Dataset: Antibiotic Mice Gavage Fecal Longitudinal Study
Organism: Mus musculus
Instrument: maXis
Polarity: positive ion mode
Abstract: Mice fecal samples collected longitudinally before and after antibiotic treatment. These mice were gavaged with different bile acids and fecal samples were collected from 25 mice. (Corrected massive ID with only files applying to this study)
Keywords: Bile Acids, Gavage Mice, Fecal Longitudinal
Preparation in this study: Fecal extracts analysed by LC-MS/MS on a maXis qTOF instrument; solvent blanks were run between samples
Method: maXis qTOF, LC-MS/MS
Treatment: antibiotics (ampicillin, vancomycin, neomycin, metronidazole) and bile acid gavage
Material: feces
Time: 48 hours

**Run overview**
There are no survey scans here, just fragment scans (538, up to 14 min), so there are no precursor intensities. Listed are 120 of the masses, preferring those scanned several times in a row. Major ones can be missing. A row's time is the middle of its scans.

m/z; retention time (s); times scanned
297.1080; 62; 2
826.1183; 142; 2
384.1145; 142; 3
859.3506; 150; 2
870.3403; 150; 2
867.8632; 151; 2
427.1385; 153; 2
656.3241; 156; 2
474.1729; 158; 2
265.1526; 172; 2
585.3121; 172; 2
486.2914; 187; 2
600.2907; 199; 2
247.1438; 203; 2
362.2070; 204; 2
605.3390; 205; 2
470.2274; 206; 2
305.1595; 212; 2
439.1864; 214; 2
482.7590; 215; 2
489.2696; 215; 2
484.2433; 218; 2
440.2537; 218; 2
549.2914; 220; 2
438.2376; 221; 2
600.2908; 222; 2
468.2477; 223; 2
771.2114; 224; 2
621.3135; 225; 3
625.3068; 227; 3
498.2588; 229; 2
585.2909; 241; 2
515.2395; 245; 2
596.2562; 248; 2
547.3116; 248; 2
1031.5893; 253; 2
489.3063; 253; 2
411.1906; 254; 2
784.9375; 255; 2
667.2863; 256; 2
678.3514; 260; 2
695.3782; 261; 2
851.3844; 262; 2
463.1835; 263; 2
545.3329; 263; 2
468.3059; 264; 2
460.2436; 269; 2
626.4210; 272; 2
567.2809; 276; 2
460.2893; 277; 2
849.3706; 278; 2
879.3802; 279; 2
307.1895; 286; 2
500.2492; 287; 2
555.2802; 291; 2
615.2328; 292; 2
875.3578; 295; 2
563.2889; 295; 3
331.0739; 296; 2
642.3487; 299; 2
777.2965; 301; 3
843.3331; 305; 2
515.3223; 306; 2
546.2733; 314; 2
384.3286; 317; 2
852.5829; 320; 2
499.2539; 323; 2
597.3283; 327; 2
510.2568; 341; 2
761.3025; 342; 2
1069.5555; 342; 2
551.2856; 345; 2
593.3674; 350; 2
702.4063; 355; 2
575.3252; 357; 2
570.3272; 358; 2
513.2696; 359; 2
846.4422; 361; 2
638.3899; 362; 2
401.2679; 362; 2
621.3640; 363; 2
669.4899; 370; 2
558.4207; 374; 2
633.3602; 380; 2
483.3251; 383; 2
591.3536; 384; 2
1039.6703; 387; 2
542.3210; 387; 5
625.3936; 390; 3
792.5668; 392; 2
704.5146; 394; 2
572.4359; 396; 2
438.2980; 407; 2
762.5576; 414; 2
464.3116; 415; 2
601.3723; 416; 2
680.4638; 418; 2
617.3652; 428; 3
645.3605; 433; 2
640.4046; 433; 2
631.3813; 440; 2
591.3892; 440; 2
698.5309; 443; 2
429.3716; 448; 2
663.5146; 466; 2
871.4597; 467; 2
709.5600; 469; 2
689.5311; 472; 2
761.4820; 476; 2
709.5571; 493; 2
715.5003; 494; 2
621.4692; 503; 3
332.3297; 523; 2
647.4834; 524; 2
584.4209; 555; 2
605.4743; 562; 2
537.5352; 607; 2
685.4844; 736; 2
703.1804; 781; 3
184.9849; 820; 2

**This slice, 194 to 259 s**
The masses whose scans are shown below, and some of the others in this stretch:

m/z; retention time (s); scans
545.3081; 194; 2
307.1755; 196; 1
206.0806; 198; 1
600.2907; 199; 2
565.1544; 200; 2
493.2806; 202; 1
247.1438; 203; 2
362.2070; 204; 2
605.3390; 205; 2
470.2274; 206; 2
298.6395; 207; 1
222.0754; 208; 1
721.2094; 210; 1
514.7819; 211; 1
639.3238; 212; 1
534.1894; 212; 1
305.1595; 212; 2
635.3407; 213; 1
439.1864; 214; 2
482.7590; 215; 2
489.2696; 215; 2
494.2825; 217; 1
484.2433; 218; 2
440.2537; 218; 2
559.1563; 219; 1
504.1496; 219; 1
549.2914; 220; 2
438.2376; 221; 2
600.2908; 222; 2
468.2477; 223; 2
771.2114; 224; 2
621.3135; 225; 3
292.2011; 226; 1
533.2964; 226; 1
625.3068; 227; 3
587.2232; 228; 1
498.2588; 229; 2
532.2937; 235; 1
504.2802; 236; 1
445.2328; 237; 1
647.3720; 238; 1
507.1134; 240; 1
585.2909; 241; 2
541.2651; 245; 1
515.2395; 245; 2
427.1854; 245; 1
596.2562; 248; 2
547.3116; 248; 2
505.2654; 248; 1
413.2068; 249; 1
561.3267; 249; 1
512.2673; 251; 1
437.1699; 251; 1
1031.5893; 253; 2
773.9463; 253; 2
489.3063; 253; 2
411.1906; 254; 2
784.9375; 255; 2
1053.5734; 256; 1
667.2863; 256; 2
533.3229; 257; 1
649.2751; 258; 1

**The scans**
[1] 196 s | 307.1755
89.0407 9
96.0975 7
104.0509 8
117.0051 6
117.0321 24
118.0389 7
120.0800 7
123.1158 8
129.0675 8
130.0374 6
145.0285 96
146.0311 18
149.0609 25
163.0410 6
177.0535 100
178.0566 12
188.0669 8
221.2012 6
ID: [M+H]+ of C15H22N4O3; best candidate, uncertain: Feruloyl agmatine, COc1cc(C=CC(=O)NCCCCNC(=N)N)ccc1O. Class: Cinnamic acids and derivatives.
Possible structures for C15H22N4O3 [M+H]+ (probability): Feruloyl agmatine, COc1cc(C=CC(=O)NCCCCNC(=N)N)ccc1O: 0.51; none of these: 0.49

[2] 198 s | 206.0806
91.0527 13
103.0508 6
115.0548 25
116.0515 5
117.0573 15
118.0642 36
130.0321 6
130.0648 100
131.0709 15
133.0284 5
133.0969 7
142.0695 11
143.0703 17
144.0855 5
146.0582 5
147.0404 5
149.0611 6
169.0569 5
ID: Likely Indolelactic acid, O=C(O)C(O)Cc1c[nH]c2ccccc12 (C11H11NO3, [M+H]+). Class: Indoles and derivatives. A better scan would help confirm this.
Possible structures for C11H11NO3 [M+H]+ (probability): Indolelactic acid, O=C(O)C(O)Cc1c[nH]c2ccccc12: 0.84; none of these: 0.16

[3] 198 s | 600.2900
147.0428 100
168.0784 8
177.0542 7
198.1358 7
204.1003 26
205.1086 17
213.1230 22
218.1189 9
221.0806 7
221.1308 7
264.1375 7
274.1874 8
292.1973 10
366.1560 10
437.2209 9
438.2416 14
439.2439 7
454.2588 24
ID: Ion C31H42N3O9+, likely [M+H]+ of C31H41N3O9; structure open.

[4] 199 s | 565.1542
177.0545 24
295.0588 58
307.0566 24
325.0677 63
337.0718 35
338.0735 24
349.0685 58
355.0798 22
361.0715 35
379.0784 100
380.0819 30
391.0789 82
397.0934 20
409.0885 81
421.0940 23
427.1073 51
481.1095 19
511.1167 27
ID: Ion formula C26H29O14+; adduct and structure open. A better scan would help confirm this. Some main peaks are unassigned, so the spectrum may be mixed.

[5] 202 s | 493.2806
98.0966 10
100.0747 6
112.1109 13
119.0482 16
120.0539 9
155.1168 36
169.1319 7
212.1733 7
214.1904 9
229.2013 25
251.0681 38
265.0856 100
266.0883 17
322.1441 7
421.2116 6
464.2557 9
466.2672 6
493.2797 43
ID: Tentatively O=C1C2c3cc(ccc3OC2c2ccc(O)cc2)C2CC(O)=NCCCN1CCCCNCCCN2 or a related isomer (C28H36N4O4, [M+H]+).
Possible structures for C28H36N4O4 [M+H]+ (probability): O=C1C2c3cc(ccc3OC2c2ccc(O)cc2)C2CC(O)=NCCCN1CCCCNCCCN2: 0.35; O=C1CC2NCCCNCCCCN(CCCN1)C(=O)C=Cc1ccc(O)c(c1)Oc1ccc2cc1: 0.12; O=C1CC2NCCCNCCCCN(CCCN1)C(=O)C1c3c(cccc32)OC1c1ccc(O)cc1: 0.11; O=C1CC2NCCCCNCCCN(CCCN1)C(=O)C1c3cc2ccc3OC1c1ccc(O)cc1: 0.06; none of these: 0.36

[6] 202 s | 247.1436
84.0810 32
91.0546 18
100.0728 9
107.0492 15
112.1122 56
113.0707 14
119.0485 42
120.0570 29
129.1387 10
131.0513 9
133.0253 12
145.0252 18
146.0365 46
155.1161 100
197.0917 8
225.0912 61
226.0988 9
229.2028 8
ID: Ion formula probably C14H19N2O2+.

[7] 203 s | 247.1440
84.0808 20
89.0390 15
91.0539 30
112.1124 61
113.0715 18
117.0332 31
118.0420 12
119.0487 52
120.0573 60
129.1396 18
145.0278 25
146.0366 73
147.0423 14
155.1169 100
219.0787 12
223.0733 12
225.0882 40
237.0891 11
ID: Small ions: 112.1124 C7H14N+, 91.0539 C7H7+, 89.0390 C7H5+, 84.0808 C5H10N+. Commonly read as 91.0539 (benzyl or tropylium), 84.0808 (lysine or pipecolate immonium), though other structures fit.

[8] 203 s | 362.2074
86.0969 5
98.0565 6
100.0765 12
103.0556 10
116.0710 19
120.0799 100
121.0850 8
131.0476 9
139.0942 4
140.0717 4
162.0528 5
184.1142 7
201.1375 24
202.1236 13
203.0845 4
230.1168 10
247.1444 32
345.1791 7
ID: Tentatively Val-Phe-Pro, CC(C)C(N)C(=O)NC(Cc1ccccc1)C(=O)N1CCCC1C(=O)O or a related isomer (C19H27N3O4, [M+H]+). Class: Carboxylic acids and derivatives.
Possible structures for C19H27N3O4 [M+H]+ (probability): Val-Phe-Pro, CC(C)C(N)C(=O)NC(Cc1ccccc1)C(=O)N1CCCC1C(=O)O: 0.07; Phe-Val-Pro, CC(C)C(NC(=O)C(N)Cc1ccccc1)C(=O)N1CCCC1C(=O)O: 0.05; none of these: 0.88

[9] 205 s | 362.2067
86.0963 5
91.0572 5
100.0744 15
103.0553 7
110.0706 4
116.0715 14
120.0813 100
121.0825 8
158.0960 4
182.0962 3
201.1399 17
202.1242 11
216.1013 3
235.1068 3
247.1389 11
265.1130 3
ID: Ion C19H28N3O4+, likely [M+H]+ of C19H27N3O4; structure open. A better scan would help confirm this.
Possible structures for C19H27N3O4 [M+H]+ (probability): Phe-Val-Pro, CC(C)C(NC(=O)C(N)Cc1ccccc1)C(=O)N1CCCC1C(=O)O: 0.19; Val-Phe-Pro, CC(C)C(N)C(=O)NC(Cc1ccccc1)C(=O)N1CCCC1C(=O)O: 0.10; none of these: 0.71

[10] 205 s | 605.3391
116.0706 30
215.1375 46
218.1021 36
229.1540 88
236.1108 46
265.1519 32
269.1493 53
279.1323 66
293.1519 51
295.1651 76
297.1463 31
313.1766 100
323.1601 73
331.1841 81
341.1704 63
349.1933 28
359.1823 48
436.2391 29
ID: Ion C27H49N4O11+, likely [M+H]+ of C27H48N4O11; structure open.

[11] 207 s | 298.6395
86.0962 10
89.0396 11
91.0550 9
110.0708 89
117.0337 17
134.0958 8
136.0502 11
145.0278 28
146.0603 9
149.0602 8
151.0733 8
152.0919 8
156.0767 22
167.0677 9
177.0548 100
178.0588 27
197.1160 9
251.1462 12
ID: Small ions: 86.0962 C5H12N+.

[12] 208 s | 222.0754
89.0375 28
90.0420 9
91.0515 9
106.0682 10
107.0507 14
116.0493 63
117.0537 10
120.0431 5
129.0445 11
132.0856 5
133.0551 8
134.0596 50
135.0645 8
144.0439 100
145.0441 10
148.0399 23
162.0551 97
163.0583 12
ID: Precursor loses C2H4O2 to 162.0551. Ion formula probably C11H12NO4+. A better scan would help confirm this.

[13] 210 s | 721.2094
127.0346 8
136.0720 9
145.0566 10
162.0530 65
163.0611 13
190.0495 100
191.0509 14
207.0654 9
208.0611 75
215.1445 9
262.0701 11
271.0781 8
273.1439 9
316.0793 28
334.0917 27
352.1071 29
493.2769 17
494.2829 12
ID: No confident match or formula.

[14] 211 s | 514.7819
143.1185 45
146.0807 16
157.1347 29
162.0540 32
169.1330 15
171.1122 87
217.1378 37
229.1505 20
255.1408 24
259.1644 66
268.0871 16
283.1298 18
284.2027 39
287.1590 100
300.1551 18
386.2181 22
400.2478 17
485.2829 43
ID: Small ions: 169.1330 C9H17N2O+, 146.0807 C6H12NO3+.

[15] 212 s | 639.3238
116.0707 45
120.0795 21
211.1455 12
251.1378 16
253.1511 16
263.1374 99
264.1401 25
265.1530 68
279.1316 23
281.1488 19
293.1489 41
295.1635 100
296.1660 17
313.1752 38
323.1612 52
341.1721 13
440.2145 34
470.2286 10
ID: Ion formula probably C30H47N4O11+.
Possible structures for C30H46N4O11 [M+H]+ (probability): CC(C)CC(NC(=O)C(NCC(=O)C(O)C(O)C(O)CO)C(C)O)C(=O)NC(Cc1ccccc1)C(=O)N1CCCC1C(=O)O (in silico): 0.14; none of these: 0.86

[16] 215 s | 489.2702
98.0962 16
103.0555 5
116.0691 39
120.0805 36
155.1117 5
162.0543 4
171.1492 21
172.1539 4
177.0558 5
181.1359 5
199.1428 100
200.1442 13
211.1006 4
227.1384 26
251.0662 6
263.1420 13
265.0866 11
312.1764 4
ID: Ion formula probably C25H37N4O6+.

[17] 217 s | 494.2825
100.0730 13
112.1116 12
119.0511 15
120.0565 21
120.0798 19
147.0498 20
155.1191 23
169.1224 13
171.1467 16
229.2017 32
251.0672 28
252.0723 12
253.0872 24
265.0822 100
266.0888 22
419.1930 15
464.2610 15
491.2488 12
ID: Small ions: 169.1224 C10H17O2+, 112.1116 C7H14N+.

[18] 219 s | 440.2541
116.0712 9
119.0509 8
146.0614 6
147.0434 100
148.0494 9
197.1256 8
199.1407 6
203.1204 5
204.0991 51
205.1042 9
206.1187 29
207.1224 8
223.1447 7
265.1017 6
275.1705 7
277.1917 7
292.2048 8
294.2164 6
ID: Ion C25H34N3O4+, likely [M+H]+ of C25H33N3O4; structure open.
Possible structures for C25H33N3O4 [M+H]+ (probability): O=C(C=Cc1ccc(O)cc1)NCCCNCCCCNC(=O)CCc1ccc(O)cc1 (in silico): 0.15; none of these: 0.85

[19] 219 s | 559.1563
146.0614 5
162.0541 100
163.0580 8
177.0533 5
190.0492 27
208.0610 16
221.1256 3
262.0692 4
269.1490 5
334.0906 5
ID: Unassigned.

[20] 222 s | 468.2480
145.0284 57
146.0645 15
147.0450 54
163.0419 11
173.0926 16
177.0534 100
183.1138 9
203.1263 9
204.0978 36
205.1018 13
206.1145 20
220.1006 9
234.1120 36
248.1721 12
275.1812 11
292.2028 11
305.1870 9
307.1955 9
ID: Tentatively COc1cc(C=CC(=O)NCCCNCCCCNC(=O)C=Cc2ccc(O)cc2)ccc1O or a related isomer (C26H33N3O5, [M+H]+).
Possible structures for C26H33N3O5 [M+H]+ (probability): COc1cc(C=CC(=O)NCCCNCCCCNC(=O)C=Cc2ccc(O)cc2)ccc1O: 0.09; COc1cc(C=CC(=O)NCCCN(CCCCN)C(=O)C=Cc2ccc(O)cc2)ccc1O: 0.07; COc1cc(C=CC(=O)NCCCCNCCCNC(=O)C=Cc2ccc(O)cc2)ccc1O: 0.06; COc1cc(C=CC(=O)N(CCCN)CCCCNC(=O)C=Cc2ccc(O)cc2)ccc1O: 0.05; none of these: 0.73

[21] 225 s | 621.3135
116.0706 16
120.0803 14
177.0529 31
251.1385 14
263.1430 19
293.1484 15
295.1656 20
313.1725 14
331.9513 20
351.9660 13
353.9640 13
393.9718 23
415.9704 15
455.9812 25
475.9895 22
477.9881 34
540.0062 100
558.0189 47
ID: Small ions: 120.0803 C8H10N+, 116.0706 C5H10NO2+.

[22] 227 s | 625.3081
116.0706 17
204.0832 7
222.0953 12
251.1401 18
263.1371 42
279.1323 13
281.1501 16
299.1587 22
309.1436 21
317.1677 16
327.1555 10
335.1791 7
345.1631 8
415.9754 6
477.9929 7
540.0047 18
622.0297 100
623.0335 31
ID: Ion C29H45N4O11+, likely [M+H]+ of C29H44N4O11; structure open.

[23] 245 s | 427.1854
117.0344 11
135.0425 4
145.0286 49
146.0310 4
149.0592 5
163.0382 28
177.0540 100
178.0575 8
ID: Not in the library, but it fragments like Feruloylputrescine (COc1cc(C=CC(=O)NCCCCN)ccc1O) offset by +162.0317 = +C9H6O3. So [M+H]+ of C23H26N2O6. Most simply a caffeoyl group added, position undetermined. The link is tentative.

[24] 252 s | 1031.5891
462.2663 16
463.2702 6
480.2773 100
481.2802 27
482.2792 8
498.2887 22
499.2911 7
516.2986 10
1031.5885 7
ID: Ion formula C52H91N2O14S2+; adduct and structure open. Class: Steroids and steroid derivatives.

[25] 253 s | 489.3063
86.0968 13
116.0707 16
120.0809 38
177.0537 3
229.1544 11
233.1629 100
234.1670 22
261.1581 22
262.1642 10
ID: Ion formula C26H41N4O5+; adduct and structure open.

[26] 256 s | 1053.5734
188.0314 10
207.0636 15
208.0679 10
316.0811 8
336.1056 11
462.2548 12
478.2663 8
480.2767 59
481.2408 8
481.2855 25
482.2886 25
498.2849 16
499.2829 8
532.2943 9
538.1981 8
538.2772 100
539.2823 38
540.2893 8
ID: Ion formula probably C52H90N2NaO14S2+.

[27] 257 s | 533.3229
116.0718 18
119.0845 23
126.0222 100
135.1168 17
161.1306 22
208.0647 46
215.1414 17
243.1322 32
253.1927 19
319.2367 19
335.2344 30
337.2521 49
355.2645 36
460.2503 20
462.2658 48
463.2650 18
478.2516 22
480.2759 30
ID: Ion formula probably C26H49N2O7S+. Class: Steroids and steroid derivatives.
Possible structures for C26H45NO7S [M+NH4]+ (probability): taurohyocholic acid, CC(CCC(=O)NCCS(=O)(=O)O)C1CCC2C3C(O)C(O)C4CC(O)CCC4(C)C3CCC12C: 0.08; CC(CCC(=O)NCCS(=O)(=O)O)C1CCC2C3(O)CCC4CC(O)CCC4(C)C3CC(O)C12C: 0.04; none of these: 0.88

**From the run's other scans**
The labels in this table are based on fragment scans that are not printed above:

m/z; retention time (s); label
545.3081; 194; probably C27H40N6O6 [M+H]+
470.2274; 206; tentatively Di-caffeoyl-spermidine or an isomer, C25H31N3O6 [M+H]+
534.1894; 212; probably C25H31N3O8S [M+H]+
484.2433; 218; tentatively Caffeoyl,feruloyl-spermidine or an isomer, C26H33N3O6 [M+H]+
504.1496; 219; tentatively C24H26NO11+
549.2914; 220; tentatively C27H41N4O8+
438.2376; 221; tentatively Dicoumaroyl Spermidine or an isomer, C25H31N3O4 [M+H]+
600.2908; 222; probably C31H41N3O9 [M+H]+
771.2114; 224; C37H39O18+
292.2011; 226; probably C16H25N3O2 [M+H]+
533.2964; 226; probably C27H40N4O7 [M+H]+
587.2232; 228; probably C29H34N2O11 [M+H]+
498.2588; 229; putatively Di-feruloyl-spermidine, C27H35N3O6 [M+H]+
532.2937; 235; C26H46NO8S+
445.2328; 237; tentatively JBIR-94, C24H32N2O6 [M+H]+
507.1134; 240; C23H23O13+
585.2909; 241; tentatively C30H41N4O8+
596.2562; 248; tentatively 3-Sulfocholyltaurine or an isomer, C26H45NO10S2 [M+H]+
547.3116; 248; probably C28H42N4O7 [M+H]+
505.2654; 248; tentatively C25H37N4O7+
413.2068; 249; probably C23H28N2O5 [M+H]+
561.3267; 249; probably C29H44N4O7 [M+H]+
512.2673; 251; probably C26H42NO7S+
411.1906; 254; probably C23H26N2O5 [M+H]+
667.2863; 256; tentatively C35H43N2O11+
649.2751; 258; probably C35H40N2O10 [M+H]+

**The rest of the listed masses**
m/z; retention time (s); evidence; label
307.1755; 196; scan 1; tentatively Feruloyl agmatine, C15H22N4O3 [M+H]+
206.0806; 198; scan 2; likely Indolelactic acid, C11H11NO3 [M+H]+
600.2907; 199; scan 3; probably C31H41N3O9 [M+H]+
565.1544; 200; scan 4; probably C26H29O14+ (the spectrum may be mixed)
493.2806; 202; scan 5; tentatively O=C1C2c3cc(ccc3OC2c2ccc(O)cc2)C2CC(O)=NCCCN1CCCCNCCCN2 or an isomer, C28H36N4O4 [M+H]+
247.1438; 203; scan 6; tentatively C14H19N2O2+
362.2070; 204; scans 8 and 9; tentatively Val-Phe-Pro or an isomer, C19H27N3O4 [M+H]+
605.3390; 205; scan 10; probably C27H48N4O11 [M+H]+
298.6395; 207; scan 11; no label
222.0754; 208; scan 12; tentatively C11H12NO4+
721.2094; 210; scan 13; no label
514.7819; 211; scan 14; no label
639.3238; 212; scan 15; tentatively C30H47N4O11+
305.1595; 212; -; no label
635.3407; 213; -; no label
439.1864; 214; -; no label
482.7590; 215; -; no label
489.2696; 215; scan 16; tentatively C25H37N4O6+
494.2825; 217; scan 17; no label
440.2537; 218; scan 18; probably C25H33N3O4 [M+H]+
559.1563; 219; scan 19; no label
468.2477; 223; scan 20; tentatively COc1cc(C=CC(=O)NCCCNCCCCNC(=O)C=Cc2ccc(O)cc2)ccc1O or an isomer, C26H33N3O5 [M+H]+
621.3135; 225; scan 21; no label
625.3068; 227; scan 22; probably C29H44N4O11 [M+H]+
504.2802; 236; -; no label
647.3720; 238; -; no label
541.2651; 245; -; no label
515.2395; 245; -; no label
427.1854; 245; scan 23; probably C23H26N2O6 [M+H]+
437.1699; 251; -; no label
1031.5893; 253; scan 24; C52H91N2O14S2+
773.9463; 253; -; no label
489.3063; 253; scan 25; probably C26H41N4O5+
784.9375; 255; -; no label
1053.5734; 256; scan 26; tentatively C52H90N2NaO14S2+
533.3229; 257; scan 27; tentatively C26H49N2O7S+